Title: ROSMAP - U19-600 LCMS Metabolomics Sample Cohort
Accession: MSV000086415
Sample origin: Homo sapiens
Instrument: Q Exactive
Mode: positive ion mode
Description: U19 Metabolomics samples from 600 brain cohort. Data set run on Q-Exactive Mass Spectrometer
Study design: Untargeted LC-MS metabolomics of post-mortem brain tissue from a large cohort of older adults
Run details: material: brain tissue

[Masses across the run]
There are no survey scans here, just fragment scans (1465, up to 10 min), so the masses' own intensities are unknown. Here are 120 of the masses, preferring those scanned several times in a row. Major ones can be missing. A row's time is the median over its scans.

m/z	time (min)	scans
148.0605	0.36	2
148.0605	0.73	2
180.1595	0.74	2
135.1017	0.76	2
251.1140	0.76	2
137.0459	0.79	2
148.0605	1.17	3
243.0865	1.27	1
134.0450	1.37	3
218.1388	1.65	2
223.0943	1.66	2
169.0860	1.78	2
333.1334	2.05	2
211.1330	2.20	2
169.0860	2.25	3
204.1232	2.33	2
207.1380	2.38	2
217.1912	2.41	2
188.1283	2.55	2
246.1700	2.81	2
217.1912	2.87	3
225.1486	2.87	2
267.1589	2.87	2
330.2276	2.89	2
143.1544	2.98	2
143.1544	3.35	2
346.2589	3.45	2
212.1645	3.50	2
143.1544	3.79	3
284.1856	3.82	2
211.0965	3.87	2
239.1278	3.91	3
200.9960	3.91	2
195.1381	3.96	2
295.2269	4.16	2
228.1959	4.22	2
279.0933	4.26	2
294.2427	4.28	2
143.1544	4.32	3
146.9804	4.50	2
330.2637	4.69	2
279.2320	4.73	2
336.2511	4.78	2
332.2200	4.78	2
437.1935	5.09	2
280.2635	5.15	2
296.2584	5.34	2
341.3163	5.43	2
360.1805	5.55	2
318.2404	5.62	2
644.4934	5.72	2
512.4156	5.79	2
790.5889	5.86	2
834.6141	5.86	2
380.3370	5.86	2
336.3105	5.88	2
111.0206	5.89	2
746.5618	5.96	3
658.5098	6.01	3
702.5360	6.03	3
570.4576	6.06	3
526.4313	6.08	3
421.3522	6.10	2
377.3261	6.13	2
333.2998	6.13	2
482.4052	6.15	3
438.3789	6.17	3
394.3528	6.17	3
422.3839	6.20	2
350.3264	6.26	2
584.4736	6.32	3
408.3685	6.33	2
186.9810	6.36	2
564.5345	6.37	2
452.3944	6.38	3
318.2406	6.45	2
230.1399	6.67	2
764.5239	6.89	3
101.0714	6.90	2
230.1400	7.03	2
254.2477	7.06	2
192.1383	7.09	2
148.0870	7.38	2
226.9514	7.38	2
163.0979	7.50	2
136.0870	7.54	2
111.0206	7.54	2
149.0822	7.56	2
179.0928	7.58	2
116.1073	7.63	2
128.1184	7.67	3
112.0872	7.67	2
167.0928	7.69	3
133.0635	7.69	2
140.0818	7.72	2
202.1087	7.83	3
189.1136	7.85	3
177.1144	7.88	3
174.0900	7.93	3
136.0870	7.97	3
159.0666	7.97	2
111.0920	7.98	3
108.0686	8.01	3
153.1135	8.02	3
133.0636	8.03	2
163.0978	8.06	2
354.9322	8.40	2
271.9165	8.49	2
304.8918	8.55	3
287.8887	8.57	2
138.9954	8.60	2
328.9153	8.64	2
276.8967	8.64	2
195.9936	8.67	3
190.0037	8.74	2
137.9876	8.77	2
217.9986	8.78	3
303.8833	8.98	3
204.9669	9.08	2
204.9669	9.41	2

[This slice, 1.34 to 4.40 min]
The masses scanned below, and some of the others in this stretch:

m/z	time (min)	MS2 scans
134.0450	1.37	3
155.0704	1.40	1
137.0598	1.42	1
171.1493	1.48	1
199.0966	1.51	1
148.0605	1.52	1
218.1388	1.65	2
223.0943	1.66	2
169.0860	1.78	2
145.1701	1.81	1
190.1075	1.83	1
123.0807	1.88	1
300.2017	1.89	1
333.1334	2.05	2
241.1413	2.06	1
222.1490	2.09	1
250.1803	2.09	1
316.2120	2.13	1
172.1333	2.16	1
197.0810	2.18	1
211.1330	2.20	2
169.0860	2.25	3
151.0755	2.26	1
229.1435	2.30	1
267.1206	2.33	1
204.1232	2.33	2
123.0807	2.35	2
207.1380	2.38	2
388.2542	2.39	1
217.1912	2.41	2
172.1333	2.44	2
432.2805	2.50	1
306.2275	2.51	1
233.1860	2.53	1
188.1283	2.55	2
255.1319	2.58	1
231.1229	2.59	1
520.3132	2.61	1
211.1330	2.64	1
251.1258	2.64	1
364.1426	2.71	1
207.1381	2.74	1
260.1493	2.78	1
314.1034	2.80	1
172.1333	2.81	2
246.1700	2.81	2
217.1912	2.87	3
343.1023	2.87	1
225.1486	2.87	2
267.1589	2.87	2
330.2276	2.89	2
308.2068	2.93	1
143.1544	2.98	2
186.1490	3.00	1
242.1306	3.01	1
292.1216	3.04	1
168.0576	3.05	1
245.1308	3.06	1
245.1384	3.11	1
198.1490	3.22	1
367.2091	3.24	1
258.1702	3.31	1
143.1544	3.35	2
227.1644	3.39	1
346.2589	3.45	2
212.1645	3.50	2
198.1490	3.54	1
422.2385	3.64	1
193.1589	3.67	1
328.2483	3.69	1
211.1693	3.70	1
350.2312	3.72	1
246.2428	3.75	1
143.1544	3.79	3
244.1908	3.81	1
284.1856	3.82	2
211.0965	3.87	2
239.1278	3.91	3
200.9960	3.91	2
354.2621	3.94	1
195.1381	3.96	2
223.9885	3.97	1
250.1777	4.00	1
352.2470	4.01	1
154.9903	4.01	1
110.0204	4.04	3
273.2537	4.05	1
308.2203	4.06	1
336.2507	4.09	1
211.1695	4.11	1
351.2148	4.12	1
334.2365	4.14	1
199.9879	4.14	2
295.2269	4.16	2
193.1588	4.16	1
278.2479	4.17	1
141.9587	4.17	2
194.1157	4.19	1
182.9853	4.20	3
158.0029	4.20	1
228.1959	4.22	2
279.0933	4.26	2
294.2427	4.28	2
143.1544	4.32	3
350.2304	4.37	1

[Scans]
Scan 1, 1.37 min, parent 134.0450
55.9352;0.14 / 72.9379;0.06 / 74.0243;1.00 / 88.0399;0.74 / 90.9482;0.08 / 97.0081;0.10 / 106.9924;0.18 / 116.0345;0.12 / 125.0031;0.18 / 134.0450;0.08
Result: Aspartic acid, NC(CC(=O)O)C(=O)O; C4H7NO4, [M+H]+. No standard was run. Confidence 0.95. Likely class: Carboxylic acids and derivatives.
Ranked candidates for C4H7NO4 [M+H]+: Aspartic acid, NC(CC(=O)O)C(=O)O (95%); none of these (5%)
Assigned peaks: 134.0450 C4H8NO4+ precursor; 116.0345 C4H6NO3+ (H2O lost); 88.0399 C3H6NO2+ (CH2O2 lost); 74.0243 C2H4NO2+ (C2H4O2 lost)

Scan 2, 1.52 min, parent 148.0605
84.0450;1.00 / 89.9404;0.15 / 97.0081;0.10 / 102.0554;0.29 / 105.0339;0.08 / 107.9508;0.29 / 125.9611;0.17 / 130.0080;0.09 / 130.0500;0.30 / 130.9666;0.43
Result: glutamic acid, NC(CCC(=O)O)C(=O)O; C5H9NO4, [M+H]+. No standard was run. Confidence 0.94. Likely class: Carboxylic acids and derivatives.
Ranked candidates for C5H9NO4 [M+H]+: glutamic acid, NC(CCC(=O)O)C(=O)O (94%); none of these (6%)
Assigned peaks: 130.0500 C5H8NO3+ (H2O lost); 102.0554 C4H8NO2+ (CH2O2 lost); 84.0450 C4H6NO+ (CH2O2 + H2O lost)

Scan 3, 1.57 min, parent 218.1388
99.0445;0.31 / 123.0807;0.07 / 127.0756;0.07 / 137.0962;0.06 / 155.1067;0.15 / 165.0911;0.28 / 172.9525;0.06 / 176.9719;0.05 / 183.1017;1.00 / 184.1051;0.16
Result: Likely formula C10H16O4 ([M+NH4]+, ion C10H20NO4+). Confidence 0.98.
Ranked candidates for C10H16O4 [M+NH4]+: 6,9-dioxo-decanoic acid, CC(=O)CCC(=O)CCCCC(=O)O (18%); none of these (82%)
Assigned peaks: 183.1017 C10H15O3+ (H2O + NH3 lost); 165.0911 C10H13O2+ (2 H2O + NH3 lost); 155.1067 C9H15O2+ (CH5NO2 lost); 137.0962 C9H13O+; 127.0756 C7H11O2+ (C3H9NO2 lost); 123.0807 C8H11O+; 99.0445 C5H7O2+ (C5H13NO2 lost)

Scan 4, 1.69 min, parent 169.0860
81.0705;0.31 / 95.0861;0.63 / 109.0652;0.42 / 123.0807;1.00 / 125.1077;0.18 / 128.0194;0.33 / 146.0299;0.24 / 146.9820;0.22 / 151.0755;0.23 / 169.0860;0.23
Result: Likely formula C9H12O3 ([M+H]+, ion C9H13O3+). Confidence 0.89.
Assigned peaks: 169.0860 C9H13O3+ precursor; 151.0755 C9H11O2+ (H2O lost); 123.0807 C8H11O+ (CH2O2 lost); 109.0652 C7H9O+ (C2H4O2 lost); 95.0861 C7H11+ (C2H2O3 lost); 81.0705 C6H9+ (C3H4O3 lost)

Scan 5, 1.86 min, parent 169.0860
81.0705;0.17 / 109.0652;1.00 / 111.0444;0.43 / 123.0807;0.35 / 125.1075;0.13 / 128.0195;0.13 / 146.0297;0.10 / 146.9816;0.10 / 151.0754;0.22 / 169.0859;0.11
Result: Likely formula C9H12O3 ([M+H]+, ion C9H13O3+). Confidence 0.91.
Assigned peaks: 169.0859 C9H13O3+ precursor; 151.0754 C9H11O2+ (H2O lost); 123.0807 C8H11O+ (CH2O2 lost); 111.0444 C6H7O2+ (C3H6O lost); 109.0652 C7H9O+ (C2H4O2 lost); 81.0705 C6H9+ (C3H4O3 lost)

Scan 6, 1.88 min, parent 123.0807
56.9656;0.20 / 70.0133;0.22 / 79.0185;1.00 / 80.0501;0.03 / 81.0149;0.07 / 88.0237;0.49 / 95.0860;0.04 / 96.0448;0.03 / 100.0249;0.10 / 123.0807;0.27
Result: Likely formula C8H10O ([M+H]+, ion C8H11O+). Confidence 0.98.
Assigned peaks: 123.0807 C8H11O+ precursor; 79.0185 C5H3O+ (C3H8 lost)

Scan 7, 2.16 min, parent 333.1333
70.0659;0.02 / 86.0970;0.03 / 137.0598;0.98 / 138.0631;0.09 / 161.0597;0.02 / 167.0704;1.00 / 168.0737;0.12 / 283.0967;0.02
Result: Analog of Epiafzelechin Trimethyl Ether (COc1ccc(C2Oc3cc(OC)cc(OC)c3CC2O)cc1); mass difference +15.9949, +O. Likely C18H20O6, observed as [M+H]+. The link is tentative.
Assigned peaks: 167.0704 C9H11O3+ (C9H10O3 lost); 161.0597 C10H9O2+ (C8H12O4 lost); 137.0598 C8H9O2+ (C10H12O4 lost)

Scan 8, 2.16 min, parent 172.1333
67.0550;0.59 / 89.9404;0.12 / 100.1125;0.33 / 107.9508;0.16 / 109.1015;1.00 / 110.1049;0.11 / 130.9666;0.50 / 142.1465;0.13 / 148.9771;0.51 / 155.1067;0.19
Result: Composition C9H18NO2+; not identified further. Confidence 0.99.
Assigned peaks: 155.1067 C9H15O2+ (NH3 lost); 109.1015 C8H13+ (CH5NO2 lost); 67.0550 C5H7+ (C4H11NO2 lost)

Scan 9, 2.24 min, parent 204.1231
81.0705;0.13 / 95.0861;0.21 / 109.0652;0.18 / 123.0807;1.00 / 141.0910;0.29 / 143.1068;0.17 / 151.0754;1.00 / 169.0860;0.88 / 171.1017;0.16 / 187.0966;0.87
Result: Composition C9H18NO4+; not identified further. Confidence 1.00.
Assigned peaks: 187.0966 C9H15O4+ (NH3 lost); 169.0860 C9H13O3+ (H2O + NH3 lost); 151.0754 C9H11O2+ (2 H2O + NH3 lost); 143.1068 C8H15O2+ (CH3NO2 lost); 141.0910 C8H13O2+ (CH5NO2 lost); 123.0807 C8H11O+; 109.0652 C7H9O+; 95.0861 C7H11+ (C2H7NO4 lost); 81.0705 C6H9+ (C3H9NO4 lost)

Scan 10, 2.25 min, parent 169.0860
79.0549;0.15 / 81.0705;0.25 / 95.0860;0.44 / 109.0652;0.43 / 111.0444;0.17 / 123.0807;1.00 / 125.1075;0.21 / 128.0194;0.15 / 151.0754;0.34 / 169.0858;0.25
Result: Composition C9H13O3+; not identified further. Confidence 1.00.
Assigned peaks: 169.0858 C9H13O3+ precursor; 151.0754 C9H11O2+ (H2O lost); 123.0807 C8H11O+ (CH2O2 lost); 111.0444 C6H7O2+ (C3H6O lost); 109.0652 C7H9O+ (C2H4O2 lost); 95.0860 C7H11+ (C2H2O3 lost); 81.0705 C6H9+ (C3H4O3 lost); 79.0549 C6H7+ (C3H6O3 lost)

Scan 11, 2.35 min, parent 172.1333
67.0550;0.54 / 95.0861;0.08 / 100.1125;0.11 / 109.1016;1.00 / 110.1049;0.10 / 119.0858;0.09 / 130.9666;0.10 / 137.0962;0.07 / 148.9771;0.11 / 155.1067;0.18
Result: Composition C9H18NO2+; not identified further. May be an in-source fragment. Confidence 1.00.
Assigned peaks: 155.1067 C9H15O2+ (NH3 lost); 137.0962 C9H13O+ (H2O + NH3 lost); 119.0858 C9H11+ (2 H2O + NH3 lost); 109.1016 C8H13+ (CH5NO2 lost); 95.0861 C7H11+ (C2H7NO2 lost); 67.0550 C5H7+ (C4H11NO2 lost)

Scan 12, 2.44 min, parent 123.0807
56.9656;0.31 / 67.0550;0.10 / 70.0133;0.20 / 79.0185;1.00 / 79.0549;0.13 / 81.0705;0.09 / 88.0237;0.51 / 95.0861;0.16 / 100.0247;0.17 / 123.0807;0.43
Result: Likely formula C8H10O ([M+H]+, ion C8H11O+). Confidence 0.98.
Assigned peaks: 123.0807 C8H11O+ precursor; 95.0861 C7H11+ (CO lost); 81.0705 C6H9+ (C2H2O lost); 79.0549 C6H7+ (C2H4O lost); 79.0185 C5H3O+ (C3H8 lost); 67.0550 C5H7+ (C3H4O lost)

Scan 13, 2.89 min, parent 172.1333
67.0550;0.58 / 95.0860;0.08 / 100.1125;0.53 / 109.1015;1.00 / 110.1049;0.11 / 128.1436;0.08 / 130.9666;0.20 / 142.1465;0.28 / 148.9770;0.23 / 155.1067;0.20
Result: Composition C9H18NO2+; not identified further. Confidence 1.00.
Assigned peaks: 155.1067 C9H15O2+ (NH3 lost); 109.1015 C8H13+ (CH5NO2 lost); 95.0860 C7H11+ (C2H7NO2 lost); 67.0550 C5H7+ (C4H11NO2 lost)

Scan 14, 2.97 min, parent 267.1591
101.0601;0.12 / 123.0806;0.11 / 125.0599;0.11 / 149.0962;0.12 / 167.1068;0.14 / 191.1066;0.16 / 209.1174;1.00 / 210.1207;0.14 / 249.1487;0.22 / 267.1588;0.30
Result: Composition C15H23O4+; not identified further. Confidence 1.00.
Assigned peaks: 267.1588 C15H23O4+ precursor; 249.1487 C15H21O3+ (H2O lost); 209.1174 C12H17O3+ (C3H6O lost); 191.1066 C12H15O2+ (C3H8O2 lost); 167.1068 C10H15O2+ (C5H8O2 lost); 149.0962 C10H13O+ (C5H10O3 lost); 125.0599 C7H9O2+ (C8H14O2 lost); 123.0806 C8H11O+ (C7H12O3 lost); 101.0601 C5H9O2+ (C10H14O2 lost)

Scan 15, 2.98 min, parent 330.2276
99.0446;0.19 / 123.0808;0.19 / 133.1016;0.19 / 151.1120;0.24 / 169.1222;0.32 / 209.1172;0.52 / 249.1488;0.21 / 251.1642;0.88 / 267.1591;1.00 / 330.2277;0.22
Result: Likely formula C17H28O5 ([M+NH4]+, ion C17H32NO5+). Confidence 0.84.
Ranked candidates for C17H28O5 [M+NH4]+: Arteether, CCOC1OC2OC3(C)CCC4C(C)CCC(C1C)C24OO3 (22%); none of these (78%)
Assigned peaks: 330.2277 C17H32NO5+ precursor; 267.1591 C15H23O4+; 251.1642 C15H23O3+; 249.1488 C15H21O3+; 169.1222 C10H17O2+ (C7H15NO3 lost); 151.1120 C10H15O+ (C7H17NO4 lost); 133.1016 C10H13+; 123.0808 C8H11O+; 99.0446 C5H7O2+

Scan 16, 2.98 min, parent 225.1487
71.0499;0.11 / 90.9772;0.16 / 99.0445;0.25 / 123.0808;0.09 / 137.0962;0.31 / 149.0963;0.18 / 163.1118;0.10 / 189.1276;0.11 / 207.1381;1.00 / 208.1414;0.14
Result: Composition C13H21O3+; not identified further. Confidence 1.00.
Assigned peaks: 207.1381 C13H19O2+ (H2O lost); 189.1276 C13H17O+ (2 H2O lost); 163.1118 C11H15O+ (C2H6O2 lost); 149.0963 C10H13O+ (C3H8O2 lost); 137.0962 C9H13O+ (C4H8O2 lost); 123.0808 C8H11O+ (C5H10O2 lost); 99.0445 C5H7O2+ (C8H14O lost); 71.0499 C4H7O+ (C9H14O2 lost)

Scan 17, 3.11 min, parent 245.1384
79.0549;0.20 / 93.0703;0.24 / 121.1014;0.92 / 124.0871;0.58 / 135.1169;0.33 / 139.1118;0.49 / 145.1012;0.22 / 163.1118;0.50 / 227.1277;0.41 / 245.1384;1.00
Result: Likely formula C12H20O5 ([M+H]+, ion C12H21O5+). Confidence 0.91.
Ranked candidates for C12H20O5 [M+H]+: Pandangolide 1a, CC1CCCCCC(O)C(=O)C(O)CC(=O)O1 (9%); 6-[5-(carboxymethyl)oxolan-2-yl]hexanoic acid, O=C(O)CCCCCC1CCC(CC(=O)O)O1 (5%); O=C(O)CCCCCCCC1OC(=O)CC1O (3%); none of these (83%)
Assigned peaks: 245.1384 C12H21O5+ precursor; 227.1277 C12H19O4+ (H2O lost); 163.1118 C11H15O+; 145.1012 C11H13+; 139.1118 C9H15O+ (C3H6O4 lost); 135.1169 C10H15+ (C2H6O5 lost); 121.1014 C9H13+ (C3H8O5 lost); 93.0703 C7H9+ (C5H12O5 lost); 79.0549 C6H7+ (C6H14O5 lost)

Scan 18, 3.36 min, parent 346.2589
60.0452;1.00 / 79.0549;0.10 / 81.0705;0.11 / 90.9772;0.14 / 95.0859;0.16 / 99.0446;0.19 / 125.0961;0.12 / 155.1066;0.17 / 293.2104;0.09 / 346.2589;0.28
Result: Likely formula C18H35NO5 ([M+H]+, ion C18H36NO5+). Confidence 0.92.
Assigned peaks: 346.2589 C18H36NO5+ precursor; 155.1066 C9H15O2+ (C9H21NO3 lost); 125.0961 C8H13O+; 99.0446 C5H7O2+; 95.0859 C7H11+; 81.0705 C6H9+; 79.0549 C6H7+; 60.0452 C2H6NO+

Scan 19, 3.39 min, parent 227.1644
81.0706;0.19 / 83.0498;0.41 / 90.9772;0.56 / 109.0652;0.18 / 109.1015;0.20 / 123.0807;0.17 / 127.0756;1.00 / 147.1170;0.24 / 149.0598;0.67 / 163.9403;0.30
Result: Likely formula C13H22O3 ([M+H]+, ion C13H23O3+). Confidence 0.97.
Assigned peaks: 147.1170 C11H15+; 127.0756 C7H11O2+ (C6H12O lost); 123.0807 C8H11O+ (C5H12O2 lost); 109.1015 C8H13+ (C5H10O3 lost); 109.0652 C7H9O+ (C6H14O2 lost); 83.0498 C5H7O+ (C8H16O2 lost); 81.0706 C6H9+ (C7H14O3 lost)

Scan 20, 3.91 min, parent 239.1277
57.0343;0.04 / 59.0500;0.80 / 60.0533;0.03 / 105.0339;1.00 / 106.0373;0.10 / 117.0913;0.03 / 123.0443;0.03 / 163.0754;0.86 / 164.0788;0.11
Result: Likely formula C13H18O4 ([M+H]+, ion C13H19O4+). Confidence 0.99. Likely class: Benzene and substituted derivatives.
Ranked candidates for C13H18O4 [M+H]+: 1-(1-hydroxypropan-2-yloxy)propan-2-yl benzoate, CC(CO)OCC(C)OC(=O)c1ccccc1 (5%); 3-(3-hydroxypropoxy)propyl benzoate, O=C(OCCCOCCCO)c1ccccc1 (4%); 1-(2-hydroxypropoxy)propan-2-yl benzoate, CC(O)COCC(C)OC(=O)c1ccccc1 (3%); none of these (88%)
Assigned peaks: 163.0754 C10H11O2+ (C3H8O2 lost); 105.0339 C7H5O+ (C6H14O3 lost); 59.0500 C3H7O+ (C10H12O3 lost); 57.0343 C3H5O+ (C10H14O3 lost)

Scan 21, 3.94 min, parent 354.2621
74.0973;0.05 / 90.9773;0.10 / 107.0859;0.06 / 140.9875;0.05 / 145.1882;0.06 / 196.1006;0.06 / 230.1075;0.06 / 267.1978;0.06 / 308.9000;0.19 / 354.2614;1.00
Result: Composition C18H37NNaO4+; not identified further. This ion alone may not settle the call.

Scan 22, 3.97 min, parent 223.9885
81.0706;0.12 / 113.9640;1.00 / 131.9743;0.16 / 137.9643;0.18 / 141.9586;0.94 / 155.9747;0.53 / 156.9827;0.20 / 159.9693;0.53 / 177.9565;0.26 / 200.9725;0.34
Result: Reads as inorganic or metal-containing ion. Confidence 0.80.

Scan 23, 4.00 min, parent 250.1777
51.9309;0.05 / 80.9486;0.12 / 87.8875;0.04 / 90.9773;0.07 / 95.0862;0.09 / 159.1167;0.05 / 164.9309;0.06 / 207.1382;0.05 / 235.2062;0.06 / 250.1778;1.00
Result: Composition C13H25NNaO2+; not identified further. This ion alone may not settle the call.

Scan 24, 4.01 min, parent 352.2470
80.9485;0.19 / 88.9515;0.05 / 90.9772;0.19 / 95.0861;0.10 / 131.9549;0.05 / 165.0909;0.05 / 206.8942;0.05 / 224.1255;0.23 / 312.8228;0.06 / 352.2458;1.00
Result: By mass alone: 95.0861 C7H11+.

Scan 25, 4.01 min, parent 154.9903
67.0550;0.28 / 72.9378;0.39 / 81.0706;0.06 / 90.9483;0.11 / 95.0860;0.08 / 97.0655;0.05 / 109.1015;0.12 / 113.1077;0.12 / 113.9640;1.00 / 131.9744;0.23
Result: Probably not a sample metabolite as such: iron adduct ion, FeC4H7N2O+. Confidence 0.94.

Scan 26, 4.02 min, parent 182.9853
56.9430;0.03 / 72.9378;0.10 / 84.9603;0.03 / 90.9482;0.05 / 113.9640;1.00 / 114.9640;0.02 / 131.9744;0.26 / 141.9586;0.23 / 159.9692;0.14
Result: Reads as inorganic or metal-containing ion. Confidence 0.80.

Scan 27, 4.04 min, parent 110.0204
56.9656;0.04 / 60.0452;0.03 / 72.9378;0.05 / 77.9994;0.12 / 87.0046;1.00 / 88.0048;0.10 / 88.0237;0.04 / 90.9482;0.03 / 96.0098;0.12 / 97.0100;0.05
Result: Reads as inorganic or metal-containing ion. A better scan would help confirm this. Confidence 0.89.

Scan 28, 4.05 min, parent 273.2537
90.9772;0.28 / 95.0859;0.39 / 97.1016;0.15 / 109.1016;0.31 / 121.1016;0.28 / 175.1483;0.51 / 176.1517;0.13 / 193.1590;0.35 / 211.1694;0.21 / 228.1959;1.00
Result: Losses from the precursor: C2H7N to 228.1959. By mass alone: 109.1016 C8H13+, 97.1016 C7H13+, 95.0859 C7H11+. Ranked ion formulas (unconfirmed): C15H33N2O2+, score 0.24.

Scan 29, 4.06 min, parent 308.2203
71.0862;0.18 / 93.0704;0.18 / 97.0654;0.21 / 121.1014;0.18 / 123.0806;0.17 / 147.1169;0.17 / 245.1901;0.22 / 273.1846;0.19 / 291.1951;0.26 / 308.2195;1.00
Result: Best ion formula, uncertain: C16H31NNaO3+. A better scan would help confirm this. Confidence 0.82.
Ranked candidates for C16H31NO3 [M+Na]+: Gly-C14:0, CCCCCCCCCCCCCC(=O)NCC(=O)O (13%); none of these (87%)
Assigned peaks: 308.2195 C16H31NNaO3+ precursor; 147.1169 C11H15+; 123.0806 C8H11O+; 121.1014 C9H13+; 97.0654 C6H9O+; 93.0704 C7H9+; 71.0862 C5H11+

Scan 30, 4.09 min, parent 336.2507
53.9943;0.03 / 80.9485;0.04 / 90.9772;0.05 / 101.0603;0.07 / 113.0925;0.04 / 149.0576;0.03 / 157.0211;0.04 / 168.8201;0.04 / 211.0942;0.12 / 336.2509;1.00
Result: Composition C18H35NNaO3+; not identified further. This ion alone may not settle the call.

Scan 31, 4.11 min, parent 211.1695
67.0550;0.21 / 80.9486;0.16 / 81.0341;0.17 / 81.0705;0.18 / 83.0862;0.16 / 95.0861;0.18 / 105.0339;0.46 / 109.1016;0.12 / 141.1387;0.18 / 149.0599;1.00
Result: Likely formula C13H22O2 ([M+H]+, ion C13H23O2+).

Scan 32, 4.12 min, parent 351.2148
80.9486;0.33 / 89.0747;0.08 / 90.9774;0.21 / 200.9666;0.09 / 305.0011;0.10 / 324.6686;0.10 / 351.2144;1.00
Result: Composition C18H32NaO5+; not identified further. This ion alone may not settle the call.

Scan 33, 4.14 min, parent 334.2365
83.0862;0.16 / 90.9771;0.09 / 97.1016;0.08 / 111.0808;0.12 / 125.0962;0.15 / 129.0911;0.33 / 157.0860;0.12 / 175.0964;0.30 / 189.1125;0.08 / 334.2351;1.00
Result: Best ion formula, uncertain: C18H33NNaO3+. A better scan would help confirm this. Confidence 0.55.
Ranked candidates for C18H33NO3 [M+Na]+: N-[(1S,2S)-2-hydroxycyclohexyl]-3-oxododecanamide, CCCCCCCCCC(=O)CC(=O)NC1CCCCC1O (9%); none of these (91%)
Assigned peaks: 334.2351 C18H33NNaO3+ precursor; 157.0860 C8H13O3+ (C10H20NNa lost); 129.0911 C7H13O2+; 125.0962 C8H13O+; 111.0808 C7H11O+; 97.1016 C7H13+; 83.0862 C6H11+

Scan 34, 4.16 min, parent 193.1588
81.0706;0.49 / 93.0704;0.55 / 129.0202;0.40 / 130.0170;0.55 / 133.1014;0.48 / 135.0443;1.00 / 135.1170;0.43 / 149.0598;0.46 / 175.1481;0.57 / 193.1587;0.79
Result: Elutes with scan 31, and the two masses fit one molecule, C13H22O2, as [M+H]+ there and [M+H-H2O]+ here. So this ion is probably C13H21O+.
Assigned peaks: 193.1587 C13H21O+ precursor; 175.1481 C13H19+ (H2O lost); 135.1170 C10H15+ (C3H6O lost); 133.1014 C10H13+ (C3H8O lost); 93.0704 C7H9+ (C6H12O lost); 81.0706 C6H9+ (C7H12O lost)

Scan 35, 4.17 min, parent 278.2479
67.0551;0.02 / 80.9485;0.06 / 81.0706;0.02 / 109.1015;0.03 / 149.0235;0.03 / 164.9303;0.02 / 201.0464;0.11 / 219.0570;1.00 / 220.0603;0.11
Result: Best ion formula, uncertain: C18H32NO+. A better scan would help confirm this. Much of the strong signal is not assigned to this ion.

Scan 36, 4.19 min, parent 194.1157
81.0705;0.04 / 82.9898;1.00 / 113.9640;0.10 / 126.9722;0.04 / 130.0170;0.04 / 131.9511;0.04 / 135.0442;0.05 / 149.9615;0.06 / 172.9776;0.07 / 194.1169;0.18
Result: Reads as inorganic or metal-containing ion. A better scan would help confirm this. Confidence 0.78.

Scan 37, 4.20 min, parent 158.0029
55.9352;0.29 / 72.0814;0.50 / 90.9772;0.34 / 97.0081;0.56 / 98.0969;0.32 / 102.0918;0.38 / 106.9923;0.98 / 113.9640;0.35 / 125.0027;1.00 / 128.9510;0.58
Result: Not annotated.

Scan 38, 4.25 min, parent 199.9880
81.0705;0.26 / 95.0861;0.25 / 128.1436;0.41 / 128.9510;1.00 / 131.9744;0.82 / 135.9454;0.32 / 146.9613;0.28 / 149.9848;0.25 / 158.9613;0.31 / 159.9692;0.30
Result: Reads as inorganic or metal-containing ion. Confidence 0.80.

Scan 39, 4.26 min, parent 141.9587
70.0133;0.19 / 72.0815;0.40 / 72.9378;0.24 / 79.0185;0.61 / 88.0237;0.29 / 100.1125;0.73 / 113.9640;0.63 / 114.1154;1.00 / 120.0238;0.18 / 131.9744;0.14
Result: Probably not a sample metabolite as such: iron adduct ion, FeC3H4NO2+. A better scan would help confirm this. Confidence 0.95.

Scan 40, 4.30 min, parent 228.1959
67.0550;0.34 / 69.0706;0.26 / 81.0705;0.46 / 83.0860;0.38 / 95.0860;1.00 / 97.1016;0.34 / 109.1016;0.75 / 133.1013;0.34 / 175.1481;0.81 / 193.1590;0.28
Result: Composition C13H26NO2+; not identified further. Confidence 1.00. Likely class: Fatty Acyls.
Assigned peaks: 193.1590 C13H21O+ (H2O + NH3 lost); 175.1481 C13H19+ (2 H2O + NH3 lost); 133.1013 C10H13+; 109.1016 C8H13+ (C5H13NO2 lost); 97.1016 C7H13+ (C6H13NO2 lost); 95.0860 C7H11+ (C6H15NO2 lost); 83.0860 C6H11+ (C7H15NO2 lost); 81.0705 C6H9+ (C7H17NO2 lost); 69.0706 C5H9+ (C8H17NO2 lost); 67.0550 C5H7+ (C8H19NO2 lost)

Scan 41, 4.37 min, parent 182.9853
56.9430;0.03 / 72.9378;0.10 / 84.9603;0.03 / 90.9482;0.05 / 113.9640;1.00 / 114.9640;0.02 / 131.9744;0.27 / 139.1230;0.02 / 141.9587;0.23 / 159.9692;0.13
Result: Reads as inorganic or metal-containing ion. Confidence 0.80.

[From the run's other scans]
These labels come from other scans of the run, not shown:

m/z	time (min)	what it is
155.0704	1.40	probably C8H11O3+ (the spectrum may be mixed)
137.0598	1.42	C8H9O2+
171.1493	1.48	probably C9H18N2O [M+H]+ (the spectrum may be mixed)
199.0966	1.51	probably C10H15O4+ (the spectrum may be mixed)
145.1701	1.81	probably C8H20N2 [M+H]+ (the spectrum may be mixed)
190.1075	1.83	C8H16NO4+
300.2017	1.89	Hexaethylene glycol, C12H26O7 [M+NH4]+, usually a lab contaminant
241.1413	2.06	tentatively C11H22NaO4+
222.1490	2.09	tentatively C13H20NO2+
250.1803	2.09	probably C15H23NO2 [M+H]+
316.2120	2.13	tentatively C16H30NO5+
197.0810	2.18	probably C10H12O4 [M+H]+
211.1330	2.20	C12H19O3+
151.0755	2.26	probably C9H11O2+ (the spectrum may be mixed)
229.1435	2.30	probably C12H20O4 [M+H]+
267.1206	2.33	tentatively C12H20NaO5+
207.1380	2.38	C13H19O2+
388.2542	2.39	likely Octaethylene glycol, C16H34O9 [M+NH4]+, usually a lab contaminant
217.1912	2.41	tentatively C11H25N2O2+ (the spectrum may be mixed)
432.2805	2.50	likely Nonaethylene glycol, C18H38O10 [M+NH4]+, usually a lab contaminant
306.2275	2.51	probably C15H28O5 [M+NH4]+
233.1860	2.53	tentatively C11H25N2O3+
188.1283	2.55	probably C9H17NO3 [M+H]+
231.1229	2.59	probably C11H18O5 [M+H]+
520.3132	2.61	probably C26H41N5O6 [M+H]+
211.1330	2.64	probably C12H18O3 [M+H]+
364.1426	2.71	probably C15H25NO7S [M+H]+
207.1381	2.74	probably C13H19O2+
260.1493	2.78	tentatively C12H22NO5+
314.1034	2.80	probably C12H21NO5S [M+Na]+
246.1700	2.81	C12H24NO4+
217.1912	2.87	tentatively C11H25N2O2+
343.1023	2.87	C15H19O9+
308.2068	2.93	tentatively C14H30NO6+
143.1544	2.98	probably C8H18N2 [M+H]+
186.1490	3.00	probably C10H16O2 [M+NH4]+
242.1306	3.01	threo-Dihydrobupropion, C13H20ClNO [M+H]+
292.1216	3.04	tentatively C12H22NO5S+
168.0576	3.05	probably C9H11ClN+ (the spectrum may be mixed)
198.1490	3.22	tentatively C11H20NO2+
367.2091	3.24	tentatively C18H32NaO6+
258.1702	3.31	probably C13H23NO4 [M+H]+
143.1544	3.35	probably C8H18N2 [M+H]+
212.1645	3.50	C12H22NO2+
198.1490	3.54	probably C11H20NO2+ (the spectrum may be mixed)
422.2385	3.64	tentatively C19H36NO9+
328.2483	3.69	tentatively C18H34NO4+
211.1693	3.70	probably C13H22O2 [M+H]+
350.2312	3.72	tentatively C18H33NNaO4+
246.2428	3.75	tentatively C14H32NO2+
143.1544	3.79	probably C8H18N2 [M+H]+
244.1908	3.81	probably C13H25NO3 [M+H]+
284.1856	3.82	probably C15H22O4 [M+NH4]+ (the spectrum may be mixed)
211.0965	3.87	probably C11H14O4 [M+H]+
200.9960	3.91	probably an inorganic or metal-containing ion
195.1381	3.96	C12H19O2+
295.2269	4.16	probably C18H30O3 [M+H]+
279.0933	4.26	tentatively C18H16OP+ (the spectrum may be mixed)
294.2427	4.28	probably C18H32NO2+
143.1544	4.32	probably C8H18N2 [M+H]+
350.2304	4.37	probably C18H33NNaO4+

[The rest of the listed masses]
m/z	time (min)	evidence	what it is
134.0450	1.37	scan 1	Aspartic acid, C4H7NO4 [M+H]+
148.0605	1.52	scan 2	glutamic acid, C5H9NO4 [M+H]+
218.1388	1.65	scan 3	probably C10H16O4 [M+NH4]+
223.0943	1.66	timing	probably [M+Na]+ of the molecule that gives 218.1388 (C10H16O4)
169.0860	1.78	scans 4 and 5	probably C9H12O3 [M+H]+
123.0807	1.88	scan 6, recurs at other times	probably C8H10O [M+H]+ (perhaps background, or a peak's tail)
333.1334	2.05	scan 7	probably C18H20O6 [M+H]+
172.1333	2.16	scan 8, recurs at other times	C9H18NO2+ (perhaps background, or a peak's tail)
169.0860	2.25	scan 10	C9H13O3+
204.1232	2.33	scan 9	C9H18NO4+
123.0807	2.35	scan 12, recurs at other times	probably C8H10O [M+H]+ (perhaps background, or a peak's tail)
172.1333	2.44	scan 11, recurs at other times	C9H18NO2+ (perhaps background, or a peak's tail)
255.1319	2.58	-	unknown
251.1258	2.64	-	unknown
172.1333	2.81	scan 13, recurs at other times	C9H18NO2+ (perhaps background, or a peak's tail)
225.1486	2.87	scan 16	C13H21O3+
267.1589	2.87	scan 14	C15H23O4+
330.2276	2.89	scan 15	probably C17H28O5 [M+NH4]+
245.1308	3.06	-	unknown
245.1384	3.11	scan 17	probably C12H20O5 [M+H]+
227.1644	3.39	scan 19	probably C13H22O3 [M+H]+
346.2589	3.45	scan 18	probably C18H35NO5 [M+H]+
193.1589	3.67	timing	probably [M+H-H2O]+ of the molecule that gives 211.1693 (C13H22O2)
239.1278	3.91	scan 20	probably C13H18O4 [M+H]+
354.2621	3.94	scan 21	probably C18H37NNaO4+
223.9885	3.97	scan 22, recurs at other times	probably an inorganic or metal-containing ion (perhaps background, or a peak's tail)
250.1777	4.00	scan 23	probably C13H25NNaO2+
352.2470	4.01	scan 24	unknown
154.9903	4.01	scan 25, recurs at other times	probably an iron adduct ion (perhaps background, or a peak's tail)
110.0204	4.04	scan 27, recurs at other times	probably an inorganic or metal-containing ion (perhaps background, or a peak's tail)
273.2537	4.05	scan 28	unknown
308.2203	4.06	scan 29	tentatively C16H31NNaO3+
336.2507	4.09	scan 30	probably C18H35NNaO3+
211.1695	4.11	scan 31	probably C13H22O2 [M+H]+
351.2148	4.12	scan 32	probably C18H32NaO5+
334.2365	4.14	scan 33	tentatively C18H33NNaO3+
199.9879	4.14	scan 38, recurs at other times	probably an inorganic or metal-containing ion (perhaps background, or a peak's tail)
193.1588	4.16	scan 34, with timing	probably [M+H-H2O]+ of the molecule that gives 211.1695 (C13H22O2)
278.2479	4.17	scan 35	tentatively C18H32NO+ (the spectrum may be mixed)
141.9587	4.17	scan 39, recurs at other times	probably an iron adduct ion (perhaps background, or a peak's tail)
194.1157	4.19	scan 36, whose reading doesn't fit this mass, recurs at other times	unknown (perhaps background, or a peak's tail)
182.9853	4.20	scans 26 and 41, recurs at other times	probably an inorganic or metal-containing ion (perhaps background, or a peak's tail)
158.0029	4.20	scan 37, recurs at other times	unknown (perhaps background, or a peak's tail)
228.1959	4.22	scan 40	C13H26NO2+

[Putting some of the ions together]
- At 1.65 min, 2 masses probably come from one molecule, C10H16O4: 218.1388 [M+NH4]+ and 223.0943 [M+Na]+.
- At 3.70 min, 2 masses probably come from one molecule, C13H22O2: 211.1693 [M+H]+ and 193.1589 [M+H-H2O]+.
- At 4.11 min, 2 masses probably come from one molecule, C13H22O2: 211.1695 [M+H]+ and 193.1588 [M+H-H2O]+.